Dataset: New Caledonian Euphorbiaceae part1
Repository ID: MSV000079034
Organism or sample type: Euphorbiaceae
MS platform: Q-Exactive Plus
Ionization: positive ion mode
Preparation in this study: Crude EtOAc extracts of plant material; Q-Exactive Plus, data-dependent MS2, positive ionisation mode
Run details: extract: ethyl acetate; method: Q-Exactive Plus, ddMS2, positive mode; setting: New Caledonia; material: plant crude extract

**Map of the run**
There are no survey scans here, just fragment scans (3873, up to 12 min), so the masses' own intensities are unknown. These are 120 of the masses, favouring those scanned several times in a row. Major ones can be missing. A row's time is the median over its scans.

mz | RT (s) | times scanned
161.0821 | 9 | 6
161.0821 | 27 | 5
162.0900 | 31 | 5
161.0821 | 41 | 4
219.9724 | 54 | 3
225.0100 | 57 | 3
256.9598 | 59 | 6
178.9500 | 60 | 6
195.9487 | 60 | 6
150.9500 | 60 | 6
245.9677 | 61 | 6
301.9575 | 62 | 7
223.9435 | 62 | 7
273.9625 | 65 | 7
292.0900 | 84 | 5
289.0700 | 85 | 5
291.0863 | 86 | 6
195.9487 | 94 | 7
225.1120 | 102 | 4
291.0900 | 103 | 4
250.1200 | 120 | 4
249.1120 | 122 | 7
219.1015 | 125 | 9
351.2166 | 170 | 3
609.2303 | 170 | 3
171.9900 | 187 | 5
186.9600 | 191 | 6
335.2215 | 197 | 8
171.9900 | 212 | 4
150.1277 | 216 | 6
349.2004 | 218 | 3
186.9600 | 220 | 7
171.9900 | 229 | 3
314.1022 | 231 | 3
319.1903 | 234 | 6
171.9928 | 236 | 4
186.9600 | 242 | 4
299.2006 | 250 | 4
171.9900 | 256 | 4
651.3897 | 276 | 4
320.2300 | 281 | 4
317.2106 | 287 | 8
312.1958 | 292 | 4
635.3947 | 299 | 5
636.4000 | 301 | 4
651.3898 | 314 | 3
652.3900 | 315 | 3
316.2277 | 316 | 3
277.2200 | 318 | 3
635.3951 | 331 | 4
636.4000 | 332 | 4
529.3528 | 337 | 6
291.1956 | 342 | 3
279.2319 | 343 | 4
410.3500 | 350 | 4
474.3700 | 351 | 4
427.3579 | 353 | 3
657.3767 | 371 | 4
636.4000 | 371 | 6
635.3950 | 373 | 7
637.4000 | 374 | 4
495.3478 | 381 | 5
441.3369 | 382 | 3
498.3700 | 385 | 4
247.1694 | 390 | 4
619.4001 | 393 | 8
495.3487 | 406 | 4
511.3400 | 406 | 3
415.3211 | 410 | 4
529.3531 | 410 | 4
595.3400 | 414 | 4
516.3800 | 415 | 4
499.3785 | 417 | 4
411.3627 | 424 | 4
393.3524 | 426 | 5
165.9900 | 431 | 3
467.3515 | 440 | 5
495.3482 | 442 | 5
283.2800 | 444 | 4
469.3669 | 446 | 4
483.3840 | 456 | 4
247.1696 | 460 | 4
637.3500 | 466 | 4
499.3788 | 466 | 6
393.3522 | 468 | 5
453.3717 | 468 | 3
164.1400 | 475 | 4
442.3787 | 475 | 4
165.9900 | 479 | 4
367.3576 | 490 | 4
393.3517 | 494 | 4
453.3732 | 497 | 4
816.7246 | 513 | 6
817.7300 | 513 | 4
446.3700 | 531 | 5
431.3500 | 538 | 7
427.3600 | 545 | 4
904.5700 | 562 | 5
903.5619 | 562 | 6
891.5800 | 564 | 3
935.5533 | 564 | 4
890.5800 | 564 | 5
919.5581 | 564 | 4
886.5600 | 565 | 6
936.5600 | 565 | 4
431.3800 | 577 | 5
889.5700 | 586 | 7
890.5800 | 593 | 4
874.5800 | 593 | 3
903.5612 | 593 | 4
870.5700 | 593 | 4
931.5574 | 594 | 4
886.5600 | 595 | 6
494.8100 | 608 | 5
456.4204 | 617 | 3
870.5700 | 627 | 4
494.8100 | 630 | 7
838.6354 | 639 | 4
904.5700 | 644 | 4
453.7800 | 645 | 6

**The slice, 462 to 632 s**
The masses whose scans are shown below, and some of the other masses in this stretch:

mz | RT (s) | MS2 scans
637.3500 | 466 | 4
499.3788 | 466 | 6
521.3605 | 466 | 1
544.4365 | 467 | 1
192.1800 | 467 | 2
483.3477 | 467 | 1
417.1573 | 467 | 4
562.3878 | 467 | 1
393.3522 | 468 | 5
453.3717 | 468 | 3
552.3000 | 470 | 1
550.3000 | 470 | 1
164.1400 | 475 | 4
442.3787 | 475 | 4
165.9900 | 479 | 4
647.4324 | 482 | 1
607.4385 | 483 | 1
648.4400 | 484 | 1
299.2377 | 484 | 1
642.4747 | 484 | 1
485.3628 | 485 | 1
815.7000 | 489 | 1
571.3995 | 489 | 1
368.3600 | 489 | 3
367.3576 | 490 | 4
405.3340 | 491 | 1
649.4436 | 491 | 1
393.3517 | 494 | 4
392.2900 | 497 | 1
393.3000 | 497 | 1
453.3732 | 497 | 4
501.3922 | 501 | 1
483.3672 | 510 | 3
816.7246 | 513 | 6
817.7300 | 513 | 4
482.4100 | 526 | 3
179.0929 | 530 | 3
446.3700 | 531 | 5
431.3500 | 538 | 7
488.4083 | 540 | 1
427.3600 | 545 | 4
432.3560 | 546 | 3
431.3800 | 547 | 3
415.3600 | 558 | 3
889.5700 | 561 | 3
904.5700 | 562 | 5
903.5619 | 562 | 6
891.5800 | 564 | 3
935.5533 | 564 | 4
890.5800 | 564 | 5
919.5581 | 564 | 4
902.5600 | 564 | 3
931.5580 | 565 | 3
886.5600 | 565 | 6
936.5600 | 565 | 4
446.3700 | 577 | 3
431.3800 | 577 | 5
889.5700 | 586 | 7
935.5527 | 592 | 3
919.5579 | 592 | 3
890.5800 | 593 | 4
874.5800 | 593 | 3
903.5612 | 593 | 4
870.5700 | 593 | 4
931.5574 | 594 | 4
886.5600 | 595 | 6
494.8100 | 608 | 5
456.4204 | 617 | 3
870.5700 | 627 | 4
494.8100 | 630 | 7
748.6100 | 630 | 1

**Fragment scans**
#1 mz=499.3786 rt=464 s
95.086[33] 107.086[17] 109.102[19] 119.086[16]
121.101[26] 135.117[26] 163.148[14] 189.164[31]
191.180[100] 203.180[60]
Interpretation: Putatively Ursolic acid 3-acetate (C32H50O4, [M+H]+): CC(=O)OC1CCC2(C)C(CCC3(C)C2CC=C2C4C(C)C(C)CCC4(C(=O)O)CCC23C)C1(C)C Could also be Oleanolic acid 3-acetate (CC(=O)OC1CCC2(C)C(CCC3(C)C2CC=C2C4CC(C)(C)CCC4(C(=O)O)CCC23C)C1(C)C). (Lipids and lipid-like molecules / Prenol lipids).
Peak assignments:
  203.180 C15H23+
  191.180 C14H23+
  189.164 C14H21+
  163.148 C12H19+
  119.086 C9H11+
  109.102 C8H13+
  107.086 C8H11+
  95.086 C7H11+

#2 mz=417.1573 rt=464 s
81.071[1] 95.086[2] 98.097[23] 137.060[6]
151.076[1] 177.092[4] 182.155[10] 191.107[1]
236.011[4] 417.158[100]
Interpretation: Fragments with one fitting formula: 151.076 C9H11O2+, 137.060 C8H9O2+, 98.097 C6H12N+, 95.086 C7H11+, 81.071 C6H9+. Formula: undetermined. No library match.

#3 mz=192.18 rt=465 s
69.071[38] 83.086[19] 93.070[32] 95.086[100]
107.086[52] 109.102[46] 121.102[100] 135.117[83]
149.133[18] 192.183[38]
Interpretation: Formula: undetermined. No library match.

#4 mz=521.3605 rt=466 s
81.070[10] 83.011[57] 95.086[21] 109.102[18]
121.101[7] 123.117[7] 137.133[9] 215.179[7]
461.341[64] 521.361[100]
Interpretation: Appears at about the same time as scan 1, and the two masses fit one molecule, C32H50O4, as [M+H]+ there and [M+Na]+ here. Without that clue: Fragments with one fitting formula: 137.133 C10H17+, 123.117 C9H15+, 109.102 C8H13+, 95.086 C7H11+, 81.070 C6H9+. Formula: undetermined. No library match.

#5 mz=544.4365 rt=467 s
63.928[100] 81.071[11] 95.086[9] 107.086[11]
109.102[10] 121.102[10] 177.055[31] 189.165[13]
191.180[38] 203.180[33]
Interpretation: Fragments with one fitting formula: 109.102 C8H13+, 107.086 C8H11+, 95.086 C7H11+. Formula: undetermined. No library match.

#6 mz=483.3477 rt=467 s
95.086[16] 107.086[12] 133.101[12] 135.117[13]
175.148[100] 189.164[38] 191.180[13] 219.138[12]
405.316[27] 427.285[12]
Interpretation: C31H46O4, [M+H]+: COC(=O)C1(C)CCC2(C)CCC3(C)C(=CC(=O)C4C5(C)CCC(=O)C(C)(C)C5CCC43C)C2C1 or an isomer (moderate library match). The spectrum does not separate it from COC(=O)C1(C)CCC2(C)CCC3(C)C(=C2C1)CC(=O)C1C2(C)CCC(=O)C(C)(C)C2CCC13C. Compound class: Lipids and lipid-like molecules / Prenol lipids.
Peak assignments:
  405.316 C29H41O+ (C2H6O3 lost)
  189.164 C14H21+
  175.148 C13H19+
  107.086 C8H11+
  95.086 C7H11+

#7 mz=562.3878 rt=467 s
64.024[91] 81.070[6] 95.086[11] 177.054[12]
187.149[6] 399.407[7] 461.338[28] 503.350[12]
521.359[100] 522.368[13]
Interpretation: Fragments with one fitting formula: 95.086 C7H11+, 81.070 C6H9+. Formula: undetermined. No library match.

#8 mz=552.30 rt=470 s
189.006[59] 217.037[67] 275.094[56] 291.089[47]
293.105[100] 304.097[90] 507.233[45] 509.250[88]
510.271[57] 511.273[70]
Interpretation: Formula: undetermined. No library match.

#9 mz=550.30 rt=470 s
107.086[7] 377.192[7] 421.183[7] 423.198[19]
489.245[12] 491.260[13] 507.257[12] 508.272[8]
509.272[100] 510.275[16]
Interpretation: Fragments with one fitting formula: 107.086 C8H11+. Formula: undetermined. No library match.

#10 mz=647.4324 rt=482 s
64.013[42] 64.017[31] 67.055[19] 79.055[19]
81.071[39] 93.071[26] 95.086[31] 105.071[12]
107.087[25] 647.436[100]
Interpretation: Formula: undetermined. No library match.

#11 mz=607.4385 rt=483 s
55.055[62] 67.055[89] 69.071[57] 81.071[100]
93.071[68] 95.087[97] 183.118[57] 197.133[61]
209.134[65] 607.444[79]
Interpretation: Formula: undetermined. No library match.

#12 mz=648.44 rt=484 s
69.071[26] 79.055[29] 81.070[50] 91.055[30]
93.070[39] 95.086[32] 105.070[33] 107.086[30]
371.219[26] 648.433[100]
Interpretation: Fragments with one fitting formula: 107.086 C8H11+, 105.070 C8H9+, 95.086 C7H11+, 93.070 C7H9+, 91.055 C7H7+, 81.070 C6H9+, 79.055 C6H7+. Commonly read as 91.055 (benzyl or tropylium), though other structures fit. Formula: undetermined. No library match.

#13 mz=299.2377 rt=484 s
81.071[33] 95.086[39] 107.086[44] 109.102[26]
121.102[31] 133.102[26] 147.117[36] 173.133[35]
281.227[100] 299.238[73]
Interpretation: [M+H-H2O]+ of pregnenolone (C21H32O2); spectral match. CC(=O)C1CCC2C3CC=C4CC(O)CCC4(C)C3CCC12C. Belongs to Lipids and lipid-like molecules / Steroids and steroid derivatives.
Peak assignments:
  299.238 C21H31O+ precursor
  281.227 C21H29+ (H2O lost)
  173.133 C13H17+ (C8H14O lost)
  109.102 C8H13+ (C13H18O lost)
  107.086 C8H11+ (C13H20O lost)
  95.086 C7H11+
  81.071 C6H9+

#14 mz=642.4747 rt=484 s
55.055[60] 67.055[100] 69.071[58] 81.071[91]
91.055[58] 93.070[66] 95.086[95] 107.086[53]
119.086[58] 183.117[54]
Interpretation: Fragments with one fitting formula: 119.086 C9H11+, 107.086 C8H11+, 95.086 C7H11+, 93.070 C7H9+, 91.055 C7H7+, 81.071 C6H9+, 67.055 C5H7+. Commonly read as 91.055 (benzyl or tropylium), though other structures fit. Formula: undetermined. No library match.

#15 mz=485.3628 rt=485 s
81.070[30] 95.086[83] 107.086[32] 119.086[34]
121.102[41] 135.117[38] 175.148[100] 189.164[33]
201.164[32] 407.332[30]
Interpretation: Formula C31H48O4, ion [M+H]+. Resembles Methyl glycyrrhetinate (COC(=O)C1(C)CCC2(C)CCC3(C)C(=CC(=O)C4C5(C)CCC(O)C(C)(C)C5CCC43C)C2C1) but not peak for peak; possibly an isomer. Alternative with the same formula: COC(=O)C1(C)CCC2(C)CCC3(C)C(=C2C1)CC(=O)C1C2(C)CCC(O)C(C)(C)C2CCC13C. Compound class: Lipids and lipid-like molecules / Prenol lipids.
Peak assignments:
  189.164 C14H21+
  175.148 C13H19+
  119.086 C9H11+
  107.086 C8H11+
  95.086 C7H11+
  81.070 C6H9+

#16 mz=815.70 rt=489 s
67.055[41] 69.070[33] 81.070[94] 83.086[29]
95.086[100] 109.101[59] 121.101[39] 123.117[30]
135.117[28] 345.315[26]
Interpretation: Fragments with one fitting formula: 123.117 C9H15+, 109.101 C8H13+, 95.086 C7H11+, 83.086 C6H11+, 81.070 C6H9+, 69.070 C5H9+, 67.055 C5H7+. Formula: undetermined. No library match.

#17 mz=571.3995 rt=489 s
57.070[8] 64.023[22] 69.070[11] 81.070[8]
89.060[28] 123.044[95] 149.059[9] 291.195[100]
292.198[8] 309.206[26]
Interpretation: Fragments with one fitting formula: 123.044 C7H7O2+, 89.060 C4H9O2+, 81.070 C6H9+, 69.070 C5H9+, 57.070 C4H9+. Commonly read as 89.060 (polyethylene glycol unit), though other structures fit. Formula: undetermined. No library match.

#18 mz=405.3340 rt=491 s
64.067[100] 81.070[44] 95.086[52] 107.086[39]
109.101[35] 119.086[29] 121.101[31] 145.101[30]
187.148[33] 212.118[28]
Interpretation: Fragments with one fitting formula: 119.086 C9H11+, 109.101 C8H13+, 107.086 C8H11+, 95.086 C7H11+, 81.070 C6H9+. Formula: undetermined. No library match.

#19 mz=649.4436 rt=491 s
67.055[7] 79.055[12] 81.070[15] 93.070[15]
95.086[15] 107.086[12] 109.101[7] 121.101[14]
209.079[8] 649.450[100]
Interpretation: Fragments with one fitting formula: 109.101 C8H13+, 107.086 C8H11+, 95.086 C7H11+, 93.070 C7H9+, 81.070 C6H9+, 79.055 C6H7+, 67.055 C5H7+. Formula: undetermined. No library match.

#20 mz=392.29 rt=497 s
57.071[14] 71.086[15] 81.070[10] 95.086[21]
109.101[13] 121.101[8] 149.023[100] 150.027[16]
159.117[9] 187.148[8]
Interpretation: Fragments with one fitting formula: 159.117 C12H15+, 109.101 C8H13+, 95.086 C7H11+, 81.070 C6H9+, 71.086 C5H11+, 57.071 C4H9+. Formula: undetermined. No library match.

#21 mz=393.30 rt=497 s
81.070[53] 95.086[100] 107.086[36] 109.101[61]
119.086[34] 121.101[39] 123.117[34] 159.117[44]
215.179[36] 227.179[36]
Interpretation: Formula C24H40O4, ion [M+H]+. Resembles Deoxycholic acid (C1(C(C)CCC(=O)O)CCC2C3CCC4CC(O)CCC4(C)C3CC(O)C12C) but not peak for peak; possibly an isomer. Belongs to Steroids and steroid derivatives.
Peak assignments:
  215.179 C16H23+ (C8H18O4 lost)
  159.117 C12H15+
  123.117 C9H15+
  119.086 C9H11+
  109.101 C8H13+
  107.086 C8H11+
  95.086 C7H11+
  81.070 C6H9+

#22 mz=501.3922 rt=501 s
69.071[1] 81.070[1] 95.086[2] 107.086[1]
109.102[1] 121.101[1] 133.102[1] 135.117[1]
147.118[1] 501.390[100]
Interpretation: Fragments with one fitting formula: 109.102 C8H13+, 107.086 C8H11+, 95.086 C7H11+, 81.070 C6H9+. Formula: undetermined. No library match.

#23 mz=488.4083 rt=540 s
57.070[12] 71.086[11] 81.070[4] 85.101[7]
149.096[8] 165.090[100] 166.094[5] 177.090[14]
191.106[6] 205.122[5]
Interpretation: Fragments with one fitting formula: 85.101 C6H13+, 71.086 C5H11+, 57.070 C4H9+. Formula: undetermined. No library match.

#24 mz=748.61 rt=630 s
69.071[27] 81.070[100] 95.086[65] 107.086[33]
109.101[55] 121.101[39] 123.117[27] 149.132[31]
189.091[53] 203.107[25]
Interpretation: Fragments with one fitting formula: 149.132 C11H17+, 123.117 C9H15+, 109.101 C8H13+, 107.086 C8H11+, 95.086 C7H11+, 81.070 C6H9+, 69.071 C5H9+. Formula: undetermined. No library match.

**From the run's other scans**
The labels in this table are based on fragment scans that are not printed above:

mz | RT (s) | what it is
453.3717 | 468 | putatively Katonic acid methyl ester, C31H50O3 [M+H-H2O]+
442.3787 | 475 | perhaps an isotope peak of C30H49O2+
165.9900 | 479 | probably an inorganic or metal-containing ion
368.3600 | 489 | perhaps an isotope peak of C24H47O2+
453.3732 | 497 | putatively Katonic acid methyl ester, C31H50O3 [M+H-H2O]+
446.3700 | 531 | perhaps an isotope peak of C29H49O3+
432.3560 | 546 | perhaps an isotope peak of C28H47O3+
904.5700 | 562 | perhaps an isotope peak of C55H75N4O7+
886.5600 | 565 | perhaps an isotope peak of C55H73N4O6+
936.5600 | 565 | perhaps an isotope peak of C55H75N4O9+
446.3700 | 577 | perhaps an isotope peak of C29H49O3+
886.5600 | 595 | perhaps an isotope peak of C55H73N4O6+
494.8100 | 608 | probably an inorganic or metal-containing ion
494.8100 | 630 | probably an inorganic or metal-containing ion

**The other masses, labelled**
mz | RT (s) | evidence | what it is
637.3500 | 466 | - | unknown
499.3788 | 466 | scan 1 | putatively Ursolic acid 3-acetate or an isomer, C32H50O4 [M+H]+
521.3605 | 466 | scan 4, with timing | probably [M+Na]+ of the molecule that gives 499.3788 (putatively Ursolic acid 3-acetate or an isomer)
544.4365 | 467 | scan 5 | unknown
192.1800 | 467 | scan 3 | unknown
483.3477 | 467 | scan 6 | tentatively COC(=O)C1(C)CCC2(C)CCC3(C)C(=CC(=O)C4C5(C)CCC(=O)C(C)(C)C5CCC43C)C2C1 or an isomer, C31H46O4 [M+H]+
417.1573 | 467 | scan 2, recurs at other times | unknown (perhaps background, or a peak's tail)
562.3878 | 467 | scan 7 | unknown
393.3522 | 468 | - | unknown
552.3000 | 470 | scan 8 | unknown
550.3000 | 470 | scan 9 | unknown
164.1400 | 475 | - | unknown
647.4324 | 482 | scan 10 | unknown
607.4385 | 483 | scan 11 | unknown
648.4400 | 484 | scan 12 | unknown
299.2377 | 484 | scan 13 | putatively pregnenolone, C21H32O2 [M+H-H2O]+
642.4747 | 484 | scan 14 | unknown
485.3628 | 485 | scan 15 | tentatively Methyl glycyrrhetinate or an isomer, C31H48O4 [M+H]+
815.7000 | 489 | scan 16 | unknown
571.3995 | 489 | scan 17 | unknown
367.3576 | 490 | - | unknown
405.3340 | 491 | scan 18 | unknown
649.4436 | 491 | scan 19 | unknown
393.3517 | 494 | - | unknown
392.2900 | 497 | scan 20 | unknown
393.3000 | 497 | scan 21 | tentatively Deoxycholic acid or an isomer, C24H40O4 [M+H]+
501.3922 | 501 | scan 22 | unknown
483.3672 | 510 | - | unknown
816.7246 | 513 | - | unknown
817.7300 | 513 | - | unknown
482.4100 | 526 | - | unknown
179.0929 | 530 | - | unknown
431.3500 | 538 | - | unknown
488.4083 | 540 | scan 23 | unknown
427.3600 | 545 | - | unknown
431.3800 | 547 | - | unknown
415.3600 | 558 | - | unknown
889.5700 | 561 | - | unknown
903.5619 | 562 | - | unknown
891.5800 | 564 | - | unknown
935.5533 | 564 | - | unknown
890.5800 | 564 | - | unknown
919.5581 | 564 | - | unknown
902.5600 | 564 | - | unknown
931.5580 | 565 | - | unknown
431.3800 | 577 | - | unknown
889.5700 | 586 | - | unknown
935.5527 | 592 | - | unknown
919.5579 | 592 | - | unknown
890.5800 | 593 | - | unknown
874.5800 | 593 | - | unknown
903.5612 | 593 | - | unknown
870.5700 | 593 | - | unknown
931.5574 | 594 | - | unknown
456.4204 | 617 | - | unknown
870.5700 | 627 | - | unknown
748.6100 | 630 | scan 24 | unknown

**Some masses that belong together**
- At 466 s, 2 masses probably come from one molecule, putatively Ursolic acid 3-acetate or an isomer (C32H50O4): 499.3788 [M+H]+ and 521.3605 [M+Na]+.